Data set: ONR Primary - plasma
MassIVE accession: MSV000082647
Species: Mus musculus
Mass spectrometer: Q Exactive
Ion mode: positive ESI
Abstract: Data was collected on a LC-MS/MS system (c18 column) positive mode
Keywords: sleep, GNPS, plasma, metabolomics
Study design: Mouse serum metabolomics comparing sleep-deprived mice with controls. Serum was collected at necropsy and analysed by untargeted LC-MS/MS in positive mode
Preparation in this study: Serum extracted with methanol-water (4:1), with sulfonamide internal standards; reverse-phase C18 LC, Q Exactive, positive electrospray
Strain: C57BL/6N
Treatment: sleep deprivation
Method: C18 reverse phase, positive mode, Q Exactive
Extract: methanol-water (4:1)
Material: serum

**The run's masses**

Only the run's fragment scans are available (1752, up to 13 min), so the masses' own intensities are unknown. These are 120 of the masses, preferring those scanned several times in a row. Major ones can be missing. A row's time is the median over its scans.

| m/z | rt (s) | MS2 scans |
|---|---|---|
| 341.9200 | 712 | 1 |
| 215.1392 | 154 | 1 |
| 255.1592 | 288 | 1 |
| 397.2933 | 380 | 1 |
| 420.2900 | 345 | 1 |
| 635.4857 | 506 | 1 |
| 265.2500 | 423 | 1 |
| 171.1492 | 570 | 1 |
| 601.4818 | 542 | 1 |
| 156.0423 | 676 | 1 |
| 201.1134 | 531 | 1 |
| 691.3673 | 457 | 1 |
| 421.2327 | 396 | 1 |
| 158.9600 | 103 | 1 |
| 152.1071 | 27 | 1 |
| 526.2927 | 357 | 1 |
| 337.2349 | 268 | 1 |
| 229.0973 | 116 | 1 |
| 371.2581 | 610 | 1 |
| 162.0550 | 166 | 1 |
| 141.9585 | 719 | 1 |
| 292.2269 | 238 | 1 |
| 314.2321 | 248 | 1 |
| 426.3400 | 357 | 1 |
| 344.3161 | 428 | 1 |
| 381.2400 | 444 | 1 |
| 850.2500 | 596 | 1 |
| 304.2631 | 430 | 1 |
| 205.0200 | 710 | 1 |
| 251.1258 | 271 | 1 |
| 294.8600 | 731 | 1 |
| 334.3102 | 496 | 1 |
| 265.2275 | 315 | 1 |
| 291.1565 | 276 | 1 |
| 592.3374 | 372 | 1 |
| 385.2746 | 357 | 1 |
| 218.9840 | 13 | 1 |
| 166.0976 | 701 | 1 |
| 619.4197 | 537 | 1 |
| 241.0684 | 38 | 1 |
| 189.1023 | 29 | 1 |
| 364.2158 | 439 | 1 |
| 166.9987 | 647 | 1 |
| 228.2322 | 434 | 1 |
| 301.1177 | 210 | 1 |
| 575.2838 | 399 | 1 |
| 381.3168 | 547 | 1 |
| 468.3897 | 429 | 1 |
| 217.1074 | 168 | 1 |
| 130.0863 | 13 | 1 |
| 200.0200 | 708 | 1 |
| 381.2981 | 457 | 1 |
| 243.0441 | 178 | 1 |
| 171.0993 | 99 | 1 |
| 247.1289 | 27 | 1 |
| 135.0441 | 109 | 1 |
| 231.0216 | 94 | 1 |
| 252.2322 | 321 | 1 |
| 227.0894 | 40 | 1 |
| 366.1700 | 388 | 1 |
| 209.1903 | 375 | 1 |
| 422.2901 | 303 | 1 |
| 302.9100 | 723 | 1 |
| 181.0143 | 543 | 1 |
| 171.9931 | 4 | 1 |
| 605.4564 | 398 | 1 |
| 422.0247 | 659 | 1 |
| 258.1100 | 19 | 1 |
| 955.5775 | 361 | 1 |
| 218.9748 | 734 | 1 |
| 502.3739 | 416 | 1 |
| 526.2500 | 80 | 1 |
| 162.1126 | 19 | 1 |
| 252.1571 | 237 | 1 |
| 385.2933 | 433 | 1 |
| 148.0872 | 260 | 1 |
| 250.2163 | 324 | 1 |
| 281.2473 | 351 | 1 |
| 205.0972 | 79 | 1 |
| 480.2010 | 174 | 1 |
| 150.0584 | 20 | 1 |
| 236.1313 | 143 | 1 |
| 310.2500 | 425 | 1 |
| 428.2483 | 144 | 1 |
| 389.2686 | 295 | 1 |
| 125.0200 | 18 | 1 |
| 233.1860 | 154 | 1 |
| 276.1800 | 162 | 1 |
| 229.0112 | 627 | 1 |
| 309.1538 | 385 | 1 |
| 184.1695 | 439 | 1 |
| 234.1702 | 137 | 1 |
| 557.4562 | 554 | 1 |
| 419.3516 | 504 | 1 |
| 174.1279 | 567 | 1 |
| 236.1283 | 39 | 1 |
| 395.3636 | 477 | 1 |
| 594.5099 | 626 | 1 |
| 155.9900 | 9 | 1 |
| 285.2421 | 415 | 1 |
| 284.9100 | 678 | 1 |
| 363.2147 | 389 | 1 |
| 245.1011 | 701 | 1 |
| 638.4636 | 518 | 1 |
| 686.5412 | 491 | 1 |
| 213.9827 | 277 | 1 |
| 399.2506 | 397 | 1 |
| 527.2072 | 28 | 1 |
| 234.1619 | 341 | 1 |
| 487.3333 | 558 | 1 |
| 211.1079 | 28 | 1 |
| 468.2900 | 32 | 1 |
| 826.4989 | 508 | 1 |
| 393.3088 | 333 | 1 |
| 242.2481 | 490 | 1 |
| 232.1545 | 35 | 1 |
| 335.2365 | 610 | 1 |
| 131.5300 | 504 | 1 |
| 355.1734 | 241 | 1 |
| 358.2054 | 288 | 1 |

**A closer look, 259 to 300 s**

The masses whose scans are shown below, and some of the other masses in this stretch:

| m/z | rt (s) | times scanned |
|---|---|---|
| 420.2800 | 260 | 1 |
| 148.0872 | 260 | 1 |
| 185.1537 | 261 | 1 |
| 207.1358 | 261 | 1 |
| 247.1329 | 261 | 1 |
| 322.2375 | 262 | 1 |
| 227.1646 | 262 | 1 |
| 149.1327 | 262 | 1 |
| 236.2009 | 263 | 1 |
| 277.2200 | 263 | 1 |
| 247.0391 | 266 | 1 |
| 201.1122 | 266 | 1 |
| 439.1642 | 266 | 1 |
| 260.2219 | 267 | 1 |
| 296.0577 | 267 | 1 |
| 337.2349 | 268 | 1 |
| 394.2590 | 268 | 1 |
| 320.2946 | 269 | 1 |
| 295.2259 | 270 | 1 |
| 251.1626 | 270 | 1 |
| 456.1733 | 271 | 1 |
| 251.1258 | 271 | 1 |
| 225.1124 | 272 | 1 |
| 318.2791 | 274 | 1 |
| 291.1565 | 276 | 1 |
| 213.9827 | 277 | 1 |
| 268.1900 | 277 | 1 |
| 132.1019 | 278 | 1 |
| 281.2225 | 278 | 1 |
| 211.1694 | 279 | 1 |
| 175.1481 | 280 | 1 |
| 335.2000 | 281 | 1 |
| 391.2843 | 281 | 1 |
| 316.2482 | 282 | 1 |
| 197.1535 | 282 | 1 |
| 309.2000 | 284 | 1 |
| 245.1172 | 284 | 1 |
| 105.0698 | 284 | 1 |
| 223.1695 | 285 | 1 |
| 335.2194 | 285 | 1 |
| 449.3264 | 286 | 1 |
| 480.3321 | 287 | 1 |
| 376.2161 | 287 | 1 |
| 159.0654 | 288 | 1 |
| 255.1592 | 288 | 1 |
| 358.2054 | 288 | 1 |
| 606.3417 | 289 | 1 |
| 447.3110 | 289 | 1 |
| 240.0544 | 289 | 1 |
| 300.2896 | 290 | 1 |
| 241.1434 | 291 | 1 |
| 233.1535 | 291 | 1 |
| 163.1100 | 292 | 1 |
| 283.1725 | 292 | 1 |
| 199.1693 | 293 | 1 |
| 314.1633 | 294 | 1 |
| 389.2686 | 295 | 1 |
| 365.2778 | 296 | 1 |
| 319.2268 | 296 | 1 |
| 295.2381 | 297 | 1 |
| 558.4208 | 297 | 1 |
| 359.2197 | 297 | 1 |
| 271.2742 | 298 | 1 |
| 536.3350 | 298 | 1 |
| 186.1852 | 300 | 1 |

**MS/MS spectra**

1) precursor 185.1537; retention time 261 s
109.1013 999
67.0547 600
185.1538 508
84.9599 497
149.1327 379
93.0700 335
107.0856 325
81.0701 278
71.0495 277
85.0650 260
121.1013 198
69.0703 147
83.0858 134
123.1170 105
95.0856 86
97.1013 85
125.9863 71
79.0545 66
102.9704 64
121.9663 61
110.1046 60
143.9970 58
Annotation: Composition C11H21O2+; not identified further. (p = 1.00).
Possible structures (probability): undecane-2,10-dione, CC(=O)CCCCCCCC(C)=O as [M+H]+: 11% | 4,6-dihydroxy-9-methyldecan-2-one, CC(=O)CC(O)CC(O)CCC(C)C as [M+H-H2O]+: 4% | none of these: 85%
Annotated peaks: 67.0547: C5H7+ | 69.0703: C5H9+ | 71.0495: C4H7O+ | 79.0545: C6H7+ | 81.0701: C6H9+ | 83.0858: C6H11+ | 85.0650: C5H9O+ | 93.0700: C7H9+ | 95.0856: C7H11+ (C4H10O2 lost) | 97.1013: C7H13+ (C4H8O2 lost) | 107.0856: C8H11+ | 109.1013: C8H13+ (C3H8O2 lost) | 121.1013: C9H13+ | 123.1170: C9H15+ (C2H6O2 lost) | 149.1327: C11H17+ (2 H2O lost) | 185.1538: C11H21O2+ (precursor)

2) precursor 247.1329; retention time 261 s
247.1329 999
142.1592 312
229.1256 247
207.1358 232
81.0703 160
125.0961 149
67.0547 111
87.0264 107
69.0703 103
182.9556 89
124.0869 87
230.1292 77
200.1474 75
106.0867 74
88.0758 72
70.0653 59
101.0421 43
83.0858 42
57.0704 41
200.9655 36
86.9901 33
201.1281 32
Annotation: Precursor loses CH2O2 to 201.1281. Low-mass fragments fit 142.1592 C9H20N+, 125.0961 C8H13O+, 124.0869 C6H10N3+, 88.0758 C4H10NO+, 83.0858 C6H11+, 81.0703 C6H9+, 70.0653 C4H8N+, 69.0703 C5H9+, 67.0547 C5H7+, 57.0704 C4H9+. Commonly read as 70.0653 (proline immonium), though other structures fit. No formula scored well. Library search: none.

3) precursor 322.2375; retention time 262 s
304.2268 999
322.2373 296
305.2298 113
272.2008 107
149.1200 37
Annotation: Likely formula C19H31NO3 ([M+H]+, ion C19H32NO3+). (p = 0.99).
Annotated peaks: 272.2008: C18H26NO+ | 304.2268: C19H30NO2+ (H2O lost) | 322.2373: C19H32NO3+ (precursor)

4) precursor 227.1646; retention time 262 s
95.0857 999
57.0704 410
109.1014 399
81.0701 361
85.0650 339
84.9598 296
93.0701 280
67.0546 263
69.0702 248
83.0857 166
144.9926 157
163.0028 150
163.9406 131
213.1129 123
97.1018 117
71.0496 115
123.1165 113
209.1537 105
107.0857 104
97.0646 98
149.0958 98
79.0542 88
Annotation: Likely formula C13H22O3 ([M+H]+, ion C13H23O3+). (p = 0.82).
Annotated peaks: 57.0704: C4H9+ | 67.0546: C5H7+ | 69.0702: C5H9+ | 71.0496: C4H7O+ | 79.0542: C6H7+ | 81.0701: C6H9+ | 83.0857: C6H11+ | 85.0650: C5H9O+ | 93.0701: C7H9+ | 95.0857: C7H11+ | 97.0646: C6H9O+ | 97.1018: C7H13+ | 107.0857: C8H11+ | 109.1014: C8H13+ | 123.1165: C9H15+ | 149.0958: C10H13O+ | 209.1537: C13H21O2+ (H2O lost)

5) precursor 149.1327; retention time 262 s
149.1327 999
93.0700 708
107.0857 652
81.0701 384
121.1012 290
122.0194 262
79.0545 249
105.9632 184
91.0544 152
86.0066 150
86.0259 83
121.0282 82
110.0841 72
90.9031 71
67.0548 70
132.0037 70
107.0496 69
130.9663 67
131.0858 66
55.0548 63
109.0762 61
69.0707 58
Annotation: Composition C11H17+; not identified further. (p = 1.00).
Annotated peaks: 55.0548: C4H7+ (C7H10 lost) | 67.0548: C5H7+ (C6H10 lost) | 69.0707: C5H9+ (C6H8 lost) | 79.0545: C6H7+ (C5H10 lost) | 81.0701: C6H9+ (C5H8 lost) | 91.0544: C7H7+ (C4H10 lost) | 93.0700: C7H9+ (C4H8 lost) | 107.0857: C8H11+ (C3H6 lost) | 121.1012: C9H13+ (C2H4 lost) | 149.1327: C11H17+ (precursor)

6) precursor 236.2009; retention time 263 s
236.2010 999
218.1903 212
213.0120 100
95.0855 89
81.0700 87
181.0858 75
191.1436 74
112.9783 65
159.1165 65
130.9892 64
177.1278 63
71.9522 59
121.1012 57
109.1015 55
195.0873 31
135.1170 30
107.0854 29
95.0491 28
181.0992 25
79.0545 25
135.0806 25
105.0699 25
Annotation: Composition C15H26NO+; not identified further. (p = 0.99).
Annotated peaks: 79.0545: C6H7+ | 81.0700: C6H9+ | 95.0491: C6H7O+ | 95.0855: C7H11+ | 105.0699: C8H9+ | 107.0854: C8H11+ | 109.1015: C8H13+ | 121.1012: C9H13+ | 135.0806: C9H11O+ | 135.1170: C10H15+ | 159.1165: C12H15+ | 177.1278: C12H17O+ (C3H9N lost) | 191.1436: C13H19O+ (C2H7N lost) | 218.1903: C15H24N+ (H2O lost) | 236.2010: C15H26NO+ (precursor)

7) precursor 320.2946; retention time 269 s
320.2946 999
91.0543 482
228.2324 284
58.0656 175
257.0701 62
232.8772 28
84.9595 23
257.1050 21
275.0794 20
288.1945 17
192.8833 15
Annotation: Formula candidates: C21H38NO+ 0.91. If right, neutral C21H37NO, [M+H]+. If C21H38NO+: fragments: 228.2324 C14H30NO+, 91.0543 C7H7+, 58.0656 C3H8N+. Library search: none.

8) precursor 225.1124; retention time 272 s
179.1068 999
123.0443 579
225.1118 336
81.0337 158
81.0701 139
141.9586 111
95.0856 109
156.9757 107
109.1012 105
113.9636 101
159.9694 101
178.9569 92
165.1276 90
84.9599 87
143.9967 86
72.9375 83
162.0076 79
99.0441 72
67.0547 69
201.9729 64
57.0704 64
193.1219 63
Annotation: Likely formula C12H16O4 ([M+H]+, ion C12H17O4+). (p = 0.99).
Possible structures for C12H16O4 [M+H]+ (probability): Olivetolcarboxylic acid, CCCCCc1cc(O)cc(O)c1C(=O)O: 12% | 2-hydroxy-5-butoxyphenylacetic acid, CCCCOc1ccc(O)c(CC(=O)O)c1: 9% | none of these: 79%
Annotated peaks: 57.0704: C4H9+ | 67.0547: C5H7+ | 81.0337: C5H5O+ | 81.0701: C6H9+ | 95.0856: C7H11+ | 99.0441: C5H7O2+ | 109.1012: C8H13+ | 123.0443: C7H7O2+ | 179.1068: C11H15O2+ (CH2O2 lost) | 225.1118: C12H17O4+ (precursor)

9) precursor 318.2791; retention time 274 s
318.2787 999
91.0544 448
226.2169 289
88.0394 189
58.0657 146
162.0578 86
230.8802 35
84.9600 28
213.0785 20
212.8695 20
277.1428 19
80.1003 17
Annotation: Low-mass fragments fit 91.0544 C7H7+, 88.0394 C3H6NO2+, 58.0657 C3H8N+. Commonly read as 91.0544 (benzyl or tropylium), though other structures fit. No formula scored well. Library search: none.

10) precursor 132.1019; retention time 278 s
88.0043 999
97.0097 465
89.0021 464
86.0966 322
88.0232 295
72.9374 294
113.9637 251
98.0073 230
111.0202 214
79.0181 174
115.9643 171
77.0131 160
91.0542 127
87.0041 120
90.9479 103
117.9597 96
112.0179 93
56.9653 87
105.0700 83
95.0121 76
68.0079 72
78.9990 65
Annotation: Likely formula C6H13NO2 ([M+H]+, ion C6H14NO2+). Much of the strong signal is not assigned to this ion.

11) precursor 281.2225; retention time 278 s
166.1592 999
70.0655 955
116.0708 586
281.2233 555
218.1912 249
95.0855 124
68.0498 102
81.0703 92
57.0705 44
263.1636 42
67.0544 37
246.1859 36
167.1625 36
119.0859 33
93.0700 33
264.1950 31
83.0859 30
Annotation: Best ion formula, uncertain: C16H29N2O2+. (p = 0.68). Class: Carboxylic acids and derivatives.
Annotated peaks: 57.0705: C4H9+ | 68.0498: C4H6N+ | 70.0655: C4H8N+ | 81.0703: C6H9+ | 95.0855: C7H11+ | 116.0708: C5H10NO2+ | 166.1592: C11H20N+ | 218.1912: C15H24N+ (CH5NO2 lost) | 281.2233: C16H29N2O2+ (precursor)

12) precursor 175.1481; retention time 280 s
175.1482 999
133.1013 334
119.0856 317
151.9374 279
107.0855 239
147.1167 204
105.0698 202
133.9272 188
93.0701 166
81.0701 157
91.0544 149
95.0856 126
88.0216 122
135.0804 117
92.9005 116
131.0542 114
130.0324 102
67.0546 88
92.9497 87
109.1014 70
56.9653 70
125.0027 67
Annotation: Composition C13H19+; not identified further. (p = 0.99).
Annotated peaks: 67.0546: C5H7+ | 81.0701: C6H9+ (C7H10 lost) | 91.0544: C7H7+ (C6H12 lost) | 93.0701: C7H9+ (C6H10 lost) | 95.0856: C7H11+ (C6H8 lost) | 105.0698: C8H9+ (C5H10 lost) | 107.0855: C8H11+ (C5H8 lost) | 109.1014: C8H13+ (C5H6 lost) | 119.0856: C9H11+ (C4H8 lost) | 133.1013: C10H13+ (C3H6 lost) | 147.1167: C11H15+ (C2H4 lost) | 175.1482: C13H19+ (precursor)

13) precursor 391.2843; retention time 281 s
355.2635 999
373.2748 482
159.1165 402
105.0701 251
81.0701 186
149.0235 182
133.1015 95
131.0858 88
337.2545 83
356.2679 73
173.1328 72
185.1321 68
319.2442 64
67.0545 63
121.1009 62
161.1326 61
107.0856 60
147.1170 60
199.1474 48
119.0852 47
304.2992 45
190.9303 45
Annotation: Composition C24H39O4+; not identified further. (p = 1.00). Class: Steroids and steroid derivatives.
Annotated peaks: 67.0545: C5H7+ | 81.0701: C6H9+ | 105.0701: C8H9+ | 107.0856: C8H11+ | 119.0852: C9H11+ | 121.1009: C9H13+ | 131.0858: C10H11+ | 133.1015: C10H13+ | 147.1170: C11H15+ | 149.0235: C8H5O3+ | 159.1165: C12H15+ | 161.1326: C12H17+ | 173.1328: C13H17+ | 185.1321: C14H17+ | 199.1474: C15H19+ | 355.2635: C24H35O2+ (2 H2O lost) | 373.2748: C24H37O3+ (H2O lost)

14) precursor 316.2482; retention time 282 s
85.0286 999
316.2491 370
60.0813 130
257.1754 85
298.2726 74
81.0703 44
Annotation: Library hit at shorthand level: CAR 10:0 | C17H33NO4 | [M+H]+. Class: acylcarnitine.
Annotated peaks: 60.0813: C3H10N+ | 81.0703: C6H9+ | 85.0286: C4H5O2+ | 257.1754: C14H25O4+ (C3H9N lost) | 316.2491: C17H34NO4+ (precursor)

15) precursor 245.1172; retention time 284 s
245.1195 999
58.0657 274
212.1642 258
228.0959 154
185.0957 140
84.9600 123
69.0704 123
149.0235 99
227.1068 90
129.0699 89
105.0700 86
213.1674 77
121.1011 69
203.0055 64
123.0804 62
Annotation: Precursor loses H2O to 227.1068, C2H4O2 to 185.0957. Low-mass fragments fit 129.0699 C10H9+, 123.0804 C8H11O+, 121.1011 C9H13+, 105.0700 C8H9+, 69.0704 C5H9+, 58.0657 C3H8N+. No formula scored well. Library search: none.

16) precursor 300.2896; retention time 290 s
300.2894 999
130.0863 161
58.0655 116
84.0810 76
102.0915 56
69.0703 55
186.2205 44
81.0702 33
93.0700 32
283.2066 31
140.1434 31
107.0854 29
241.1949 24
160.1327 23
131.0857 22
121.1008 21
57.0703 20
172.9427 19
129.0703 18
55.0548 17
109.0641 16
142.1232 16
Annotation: Composition C18H38NO2+; not identified further. (p = 0.95).
Annotated peaks: 55.0548: C4H7+ | 57.0703: C4H9+ | 58.0655: C3H8N+ | 69.0703: C5H9+ | 81.0702: C6H9+ | 84.0810: C5H10N+ | 93.0700: C7H9+ | 102.0915: C5H12NO+ | 107.0854: C8H11+ | 109.0641: C7H9O+ | 121.1008: C9H13+ | 130.0863: C6H12NO2+ | 140.1434: C9H18N+ | 142.1232: C8H16NO+ | 160.1327: C8H18NO2+ | 300.2894: C18H38NO2+ (precursor)

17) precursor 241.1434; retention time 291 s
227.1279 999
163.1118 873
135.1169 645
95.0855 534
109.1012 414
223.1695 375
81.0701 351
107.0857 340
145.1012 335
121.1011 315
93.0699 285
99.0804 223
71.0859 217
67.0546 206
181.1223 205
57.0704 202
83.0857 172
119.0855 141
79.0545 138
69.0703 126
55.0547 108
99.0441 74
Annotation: Likely formula C13H20O4 ([M+H]+, ion C13H21O4+). (p = 0.95).
Annotated peaks: 55.0547: C4H7+ | 57.0704: C4H9+ | 67.0546: C5H7+ | 69.0703: C5H9+ | 71.0859: C5H11+ | 79.0545: C6H7+ | 81.0701: C6H9+ | 83.0857: C6H11+ | 93.0699: C7H9+ | 95.0855: C7H11+ | 99.0441: C5H7O2+ | 99.0804: C6H11O+ | 107.0857: C8H11+ | 109.1012: C8H13+ | 119.0855: C9H11+ | 121.1011: C9H13+ | 135.1169: C10H15+ | 145.1012: C11H13+ | 163.1118: C11H15O+ (C2H6O3 lost) | 181.1223: C11H17O2+ (C2H4O2 lost) | 227.1279: C12H19O4+ (CH2 lost)

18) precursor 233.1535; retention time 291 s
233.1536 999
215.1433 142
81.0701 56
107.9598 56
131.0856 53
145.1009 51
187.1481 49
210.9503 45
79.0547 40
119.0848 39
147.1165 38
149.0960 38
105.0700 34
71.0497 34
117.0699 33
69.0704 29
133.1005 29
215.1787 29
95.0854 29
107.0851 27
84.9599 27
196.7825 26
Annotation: Composition C15H21O2+; not identified further. (p = 1.00).
Possible structures for C15H20O2 [M+H]+ (probability): C=C1C(=O)OC2CC3(C)CCCC(=C)C3CC12: 12% | none of these: 88%
Annotated peaks: 69.0704: C5H9+ | 71.0497: C4H7O+ | 79.0547: C6H7+ | 81.0701: C6H9+ | 95.0854: C7H11+ | 105.0700: C8H9+ | 107.0851: C8H11+ | 117.0699: C9H9+ | 119.0848: C9H11+ | 131.0856: C10H11+ | 133.1005: C10H13+ | 145.1009: C11H13+ (C4H8O2 lost) | 147.1165: C11H15+ (C4H6O2 lost) | 149.0960: C10H13O+ (C5H8O lost) | 187.1481: C14H19+ (CH2O2 lost) | 215.1433: C15H19O+ (H2O lost) | 233.1536: C15H21O2+ (precursor)

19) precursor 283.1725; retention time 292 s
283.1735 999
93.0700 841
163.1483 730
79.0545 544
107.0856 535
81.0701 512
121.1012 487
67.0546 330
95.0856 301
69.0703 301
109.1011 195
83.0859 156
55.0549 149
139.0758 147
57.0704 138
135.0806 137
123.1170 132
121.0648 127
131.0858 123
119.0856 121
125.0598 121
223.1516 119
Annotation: Composition C16H27O2S+; not identified further. Another ion of the same compound would help confirm this. (p = 0.91).
Annotated peaks: 55.0549: C4H7+ | 57.0704: C4H9+ | 67.0546: C5H7+ | 69.0703: C5H9+ | 79.0545: C6H7+ | 81.0701: C6H9+ | 83.0859: C6H11+ | 93.0700: C7H9+ | 95.0856: C7H11+ | 107.0856: C8H11+ | 109.1011: C8H13+ | 119.0856: C9H11+ | 121.0648: C8H9O+ | 121.1012: C9H13+ | 123.1170: C9H15+ | 125.0598: C7H9O2+ | 131.0858: C10H11+ | 135.0806: C9H11O+ | 139.0758: C8H11O2+ | 163.1483: C12H19+ | 223.1516: C14H23S+ (C2H4O2 lost) | 283.1735: C16H27O2S+ (precursor)

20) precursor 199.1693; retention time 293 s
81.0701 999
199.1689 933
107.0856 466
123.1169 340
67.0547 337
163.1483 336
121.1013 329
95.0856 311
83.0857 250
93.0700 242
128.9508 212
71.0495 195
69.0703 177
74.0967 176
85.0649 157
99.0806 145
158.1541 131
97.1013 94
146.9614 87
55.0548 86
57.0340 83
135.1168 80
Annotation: Composition C12H23O2+; not identified further. (p = 1.00).
Annotated peaks: 55.0548: C4H7+ | 57.0340: C3H5O+ | 67.0547: C5H7+ | 69.0703: C5H9+ | 71.0495: C4H7O+ | 81.0701: C6H9+ | 83.0857: C6H11+ | 85.0649: C5H9O+ | 93.0700: C7H9+ | 95.0856: C7H11+ | 97.1013: C7H13+ | 99.0806: C6H11O+ | 107.0856: C8H11+ | 121.1013: C9H13+ | 123.1169: C9H15+ (C3H8O2 lost) | 135.1168: C10H15+ | 163.1483: C12H19+ (2 H2O lost) | 199.1689: C12H23O2+ (precursor)

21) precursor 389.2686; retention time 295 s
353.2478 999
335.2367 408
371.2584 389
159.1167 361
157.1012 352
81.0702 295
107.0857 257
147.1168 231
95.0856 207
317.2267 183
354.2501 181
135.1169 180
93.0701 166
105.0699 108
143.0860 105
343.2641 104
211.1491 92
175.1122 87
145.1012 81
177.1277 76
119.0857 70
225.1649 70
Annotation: Likely formula C24H40O6 ([M+H-2H2O]+, ion C24H37O4+). (p = 0.82). Class: Steroids and steroid derivatives.
Possible structures (probability): 3beta,7alpha,12alpha-Trihydroxychol-5-en-24-oic Acid, CC(CCC(=O)O)C1CCC2C3C(O)C=C4CC(O)CCC4(C)C3CC(O)C12C as [M+H-H2O]+: 11% | CC(CCC(=O)O)C1CCC2C3C(O)C(O)C4CC(O)CCC4(C)C3CC(O)C12C as [M+H-2H2O]+: 5% | CC(CCC(=O)O)C1CCC2C3C(=O)C(O)C4CC(O)CCC4(C)C3CCC12C as [M+H-H2O]+: 4% | none of these: 80%
Annotated peaks: 81.0702: C6H9+ | 93.0701: C7H9+ | 95.0856: C7H11+ | 105.0699: C8H9+ | 107.0857: C8H11+ | 119.0857: C9H11+ | 135.1169: C10H15+ | 143.0860: C11H11+ | 145.1012: C11H13+ | 147.1168: C11H15+ | 157.1012: C12H13+ | 159.1167: C12H15+ | 175.1122: C12H15O+ | 177.1277: C12H17O+ | 211.1491: C16H19+ | 225.1649: C17H21+ | 317.2267: C24H29+ | 335.2367: C24H31O+ (3 H2O lost) | 343.2641: C23H35O2+ (CH2O2 lost) | 353.2478: C24H33O2+ (2 H2O lost) | 371.2584: C24H35O3+ (H2O lost)

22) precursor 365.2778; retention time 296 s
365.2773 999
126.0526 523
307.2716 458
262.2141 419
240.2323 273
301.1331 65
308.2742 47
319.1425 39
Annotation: [M+Na]+ of C19H38N2O3: Lauramidopropyl betaine, CCCCCCCCCCCC(=O)NCCC[N+](C)(C)CC(=O)[O-], or an isomer much like it. (p = 0.93). Class: Carboxylic acids and derivatives.
Annotated peaks: 126.0526: C4H9NNaO2+ | 240.2323: C15H30NO+ | 262.2141: C15H29NNaO+ | 307.2716: C17H36N2NaO+ (C2H2O2 lost) | 365.2773: C19H38N2NaO3+ (precursor)

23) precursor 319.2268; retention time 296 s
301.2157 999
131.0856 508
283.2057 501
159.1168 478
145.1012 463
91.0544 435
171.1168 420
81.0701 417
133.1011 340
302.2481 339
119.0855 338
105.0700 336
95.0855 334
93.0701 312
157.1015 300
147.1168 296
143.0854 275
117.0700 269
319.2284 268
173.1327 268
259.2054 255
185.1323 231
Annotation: Composition C20H31O3+; not identified further. (p = 1.00).
Annotated peaks: 81.0701: C6H9+ | 91.0544: C7H7+ | 93.0701: C7H9+ | 95.0855: C7H11+ | 105.0700: C8H9+ | 117.0700: C9H9+ | 119.0855: C9H11+ | 131.0856: C10H11+ | 133.1011: C10H13+ | 143.0854: C11H11+ | 145.1012: C11H13+ | 147.1168: C11H15+ | 157.1015: C12H13+ | 159.1168: C12H15+ | 171.1168: C13H15+ | 173.1327: C13H17+ | 185.1323: C14H17+ | 259.2054: C18H27O+ (C2H4O2 lost) | 283.2057: C20H27O+ (2 H2O lost) | 301.2157: C20H29O2+ (H2O lost) | 319.2284: C20H31O3+ (precursor)

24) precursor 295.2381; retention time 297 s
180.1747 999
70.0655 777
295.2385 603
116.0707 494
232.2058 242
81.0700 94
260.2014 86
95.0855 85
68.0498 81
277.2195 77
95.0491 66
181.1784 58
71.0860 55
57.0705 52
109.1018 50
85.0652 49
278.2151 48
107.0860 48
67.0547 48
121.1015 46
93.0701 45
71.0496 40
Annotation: Best ion formula, uncertain: C17H31N2O2+. Another ion of the same compound would help confirm this. (p = 0.89).
Annotated peaks: 57.0705: C4H9+ | 67.0547: C5H7+ | 68.0498: C4H6N+ | 70.0655: C4H8N+ | 71.0496: C4H7O+ | 71.0860: C5H11+ | 81.0700: C6H9+ | 85.0652: C5H9O+ | 93.0701: C7H9+ | 95.0491: C6H7O+ | 95.0855: C7H11+ | 107.0860: C8H11+ | 109.1018: C8H13+ | 116.0707: C5H10NO2+ | 121.1015: C9H13+ | 180.1747: C12H22N+ | 232.2058: C16H26N+ (CH5NO2 lost) | 260.2014: C17H26NO+ (H2O + NH3 lost) | 295.2385: C17H31N2O2+ (precursor)

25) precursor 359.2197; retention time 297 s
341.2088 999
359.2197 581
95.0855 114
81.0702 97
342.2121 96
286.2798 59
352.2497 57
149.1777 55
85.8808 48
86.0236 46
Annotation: Composition C20H32NaO4+; not identified further. This scan alone may not settle the call. (p = 0.91).
Annotated peaks: 81.0702: C6H9+ | 95.0855: C7H11+ | 341.2088: C20H30NaO3+ (H2O lost) | 359.2197: C20H32NaO4+ (precursor)

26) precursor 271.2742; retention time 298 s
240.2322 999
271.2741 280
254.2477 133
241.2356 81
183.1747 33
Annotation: [M+H]+ of C16H34N2O; a weak lead is N-[3-(methylamino)propyl]dodecanamide, CCCCCCCCCCCC(=O)NCCCNC or something close to it. (p = 0.67).
Annotated peaks: 240.2322: C15H30NO+ (CH5N lost) | 254.2477: C16H32NO+ (NH3 lost) | 271.2741: C16H35N2O+ (precursor)

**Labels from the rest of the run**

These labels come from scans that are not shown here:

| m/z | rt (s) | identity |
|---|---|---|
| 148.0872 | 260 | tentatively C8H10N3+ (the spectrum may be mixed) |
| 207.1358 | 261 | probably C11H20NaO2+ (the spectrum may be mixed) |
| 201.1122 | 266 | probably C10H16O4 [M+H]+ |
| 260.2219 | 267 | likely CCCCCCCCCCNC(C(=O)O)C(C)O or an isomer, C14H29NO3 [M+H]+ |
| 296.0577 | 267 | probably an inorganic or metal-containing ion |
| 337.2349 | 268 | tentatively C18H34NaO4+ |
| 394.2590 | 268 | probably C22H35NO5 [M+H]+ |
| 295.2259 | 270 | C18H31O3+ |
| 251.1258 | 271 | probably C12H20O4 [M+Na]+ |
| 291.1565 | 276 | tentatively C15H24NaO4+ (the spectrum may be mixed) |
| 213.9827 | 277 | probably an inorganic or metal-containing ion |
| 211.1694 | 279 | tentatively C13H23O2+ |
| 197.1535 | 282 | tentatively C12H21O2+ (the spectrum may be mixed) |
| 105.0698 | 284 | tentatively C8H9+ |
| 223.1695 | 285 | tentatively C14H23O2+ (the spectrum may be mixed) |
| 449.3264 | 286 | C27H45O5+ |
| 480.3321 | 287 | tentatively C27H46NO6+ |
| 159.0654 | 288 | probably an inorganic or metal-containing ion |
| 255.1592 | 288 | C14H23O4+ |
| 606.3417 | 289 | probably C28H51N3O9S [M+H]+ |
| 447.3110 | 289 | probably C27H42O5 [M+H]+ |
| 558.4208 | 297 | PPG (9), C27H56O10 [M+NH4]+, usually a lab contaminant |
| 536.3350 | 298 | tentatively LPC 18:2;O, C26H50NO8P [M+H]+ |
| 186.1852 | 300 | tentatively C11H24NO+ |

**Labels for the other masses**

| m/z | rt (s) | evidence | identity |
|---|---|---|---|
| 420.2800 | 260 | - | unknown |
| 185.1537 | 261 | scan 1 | C11H21O2+ |
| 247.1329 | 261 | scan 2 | unknown |
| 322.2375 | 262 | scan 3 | probably C19H31NO3 [M+H]+ |
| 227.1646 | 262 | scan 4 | probably C13H22O3 [M+H]+ |
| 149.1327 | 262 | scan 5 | C11H17+ |
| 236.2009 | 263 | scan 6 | C15H26NO+ |
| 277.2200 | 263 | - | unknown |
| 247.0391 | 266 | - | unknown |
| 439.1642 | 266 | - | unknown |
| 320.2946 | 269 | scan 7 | unknown |
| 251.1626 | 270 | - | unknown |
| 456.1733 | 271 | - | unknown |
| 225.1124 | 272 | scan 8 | probably C12H16O4 [M+H]+ |
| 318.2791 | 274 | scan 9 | unknown |
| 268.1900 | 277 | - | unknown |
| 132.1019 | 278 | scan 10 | probably C6H13NO2 [M+H]+ (the spectrum may be mixed) |
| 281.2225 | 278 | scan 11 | tentatively C16H29N2O2+ |
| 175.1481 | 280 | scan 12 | C13H19+ |
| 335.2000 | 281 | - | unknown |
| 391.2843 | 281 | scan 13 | C24H39O4+ |
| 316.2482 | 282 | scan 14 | putatively CAR 10:0, C17H33NO4 [M+H]+ |
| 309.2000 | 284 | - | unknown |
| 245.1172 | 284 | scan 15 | unknown |
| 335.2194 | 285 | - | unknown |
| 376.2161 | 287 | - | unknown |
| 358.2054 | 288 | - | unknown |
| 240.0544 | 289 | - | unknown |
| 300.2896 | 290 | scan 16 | C18H38NO2+ |
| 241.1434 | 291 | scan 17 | probably C13H20O4 [M+H]+ |
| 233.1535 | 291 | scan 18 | C15H21O2+ |
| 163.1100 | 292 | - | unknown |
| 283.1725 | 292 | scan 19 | probably C16H27O2S+ |
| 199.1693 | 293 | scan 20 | C12H23O2+ |
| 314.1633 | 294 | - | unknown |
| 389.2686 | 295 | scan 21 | probably C24H40O6 [M+H-2H2O]+ |
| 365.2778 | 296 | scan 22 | Lauramidopropyl betaine or an isomer, C19H38N2O3 [M+Na]+, usually a lab contaminant |
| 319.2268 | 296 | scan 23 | C20H31O3+ |
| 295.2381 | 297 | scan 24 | tentatively C17H31N2O2+ |
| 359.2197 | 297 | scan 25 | probably C20H32NaO4+ |
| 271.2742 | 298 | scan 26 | tentatively N-[3-(methylamino)propyl]dodecanamide or an isomer, C16H34N2O [M+H]+, usually a lab contaminant |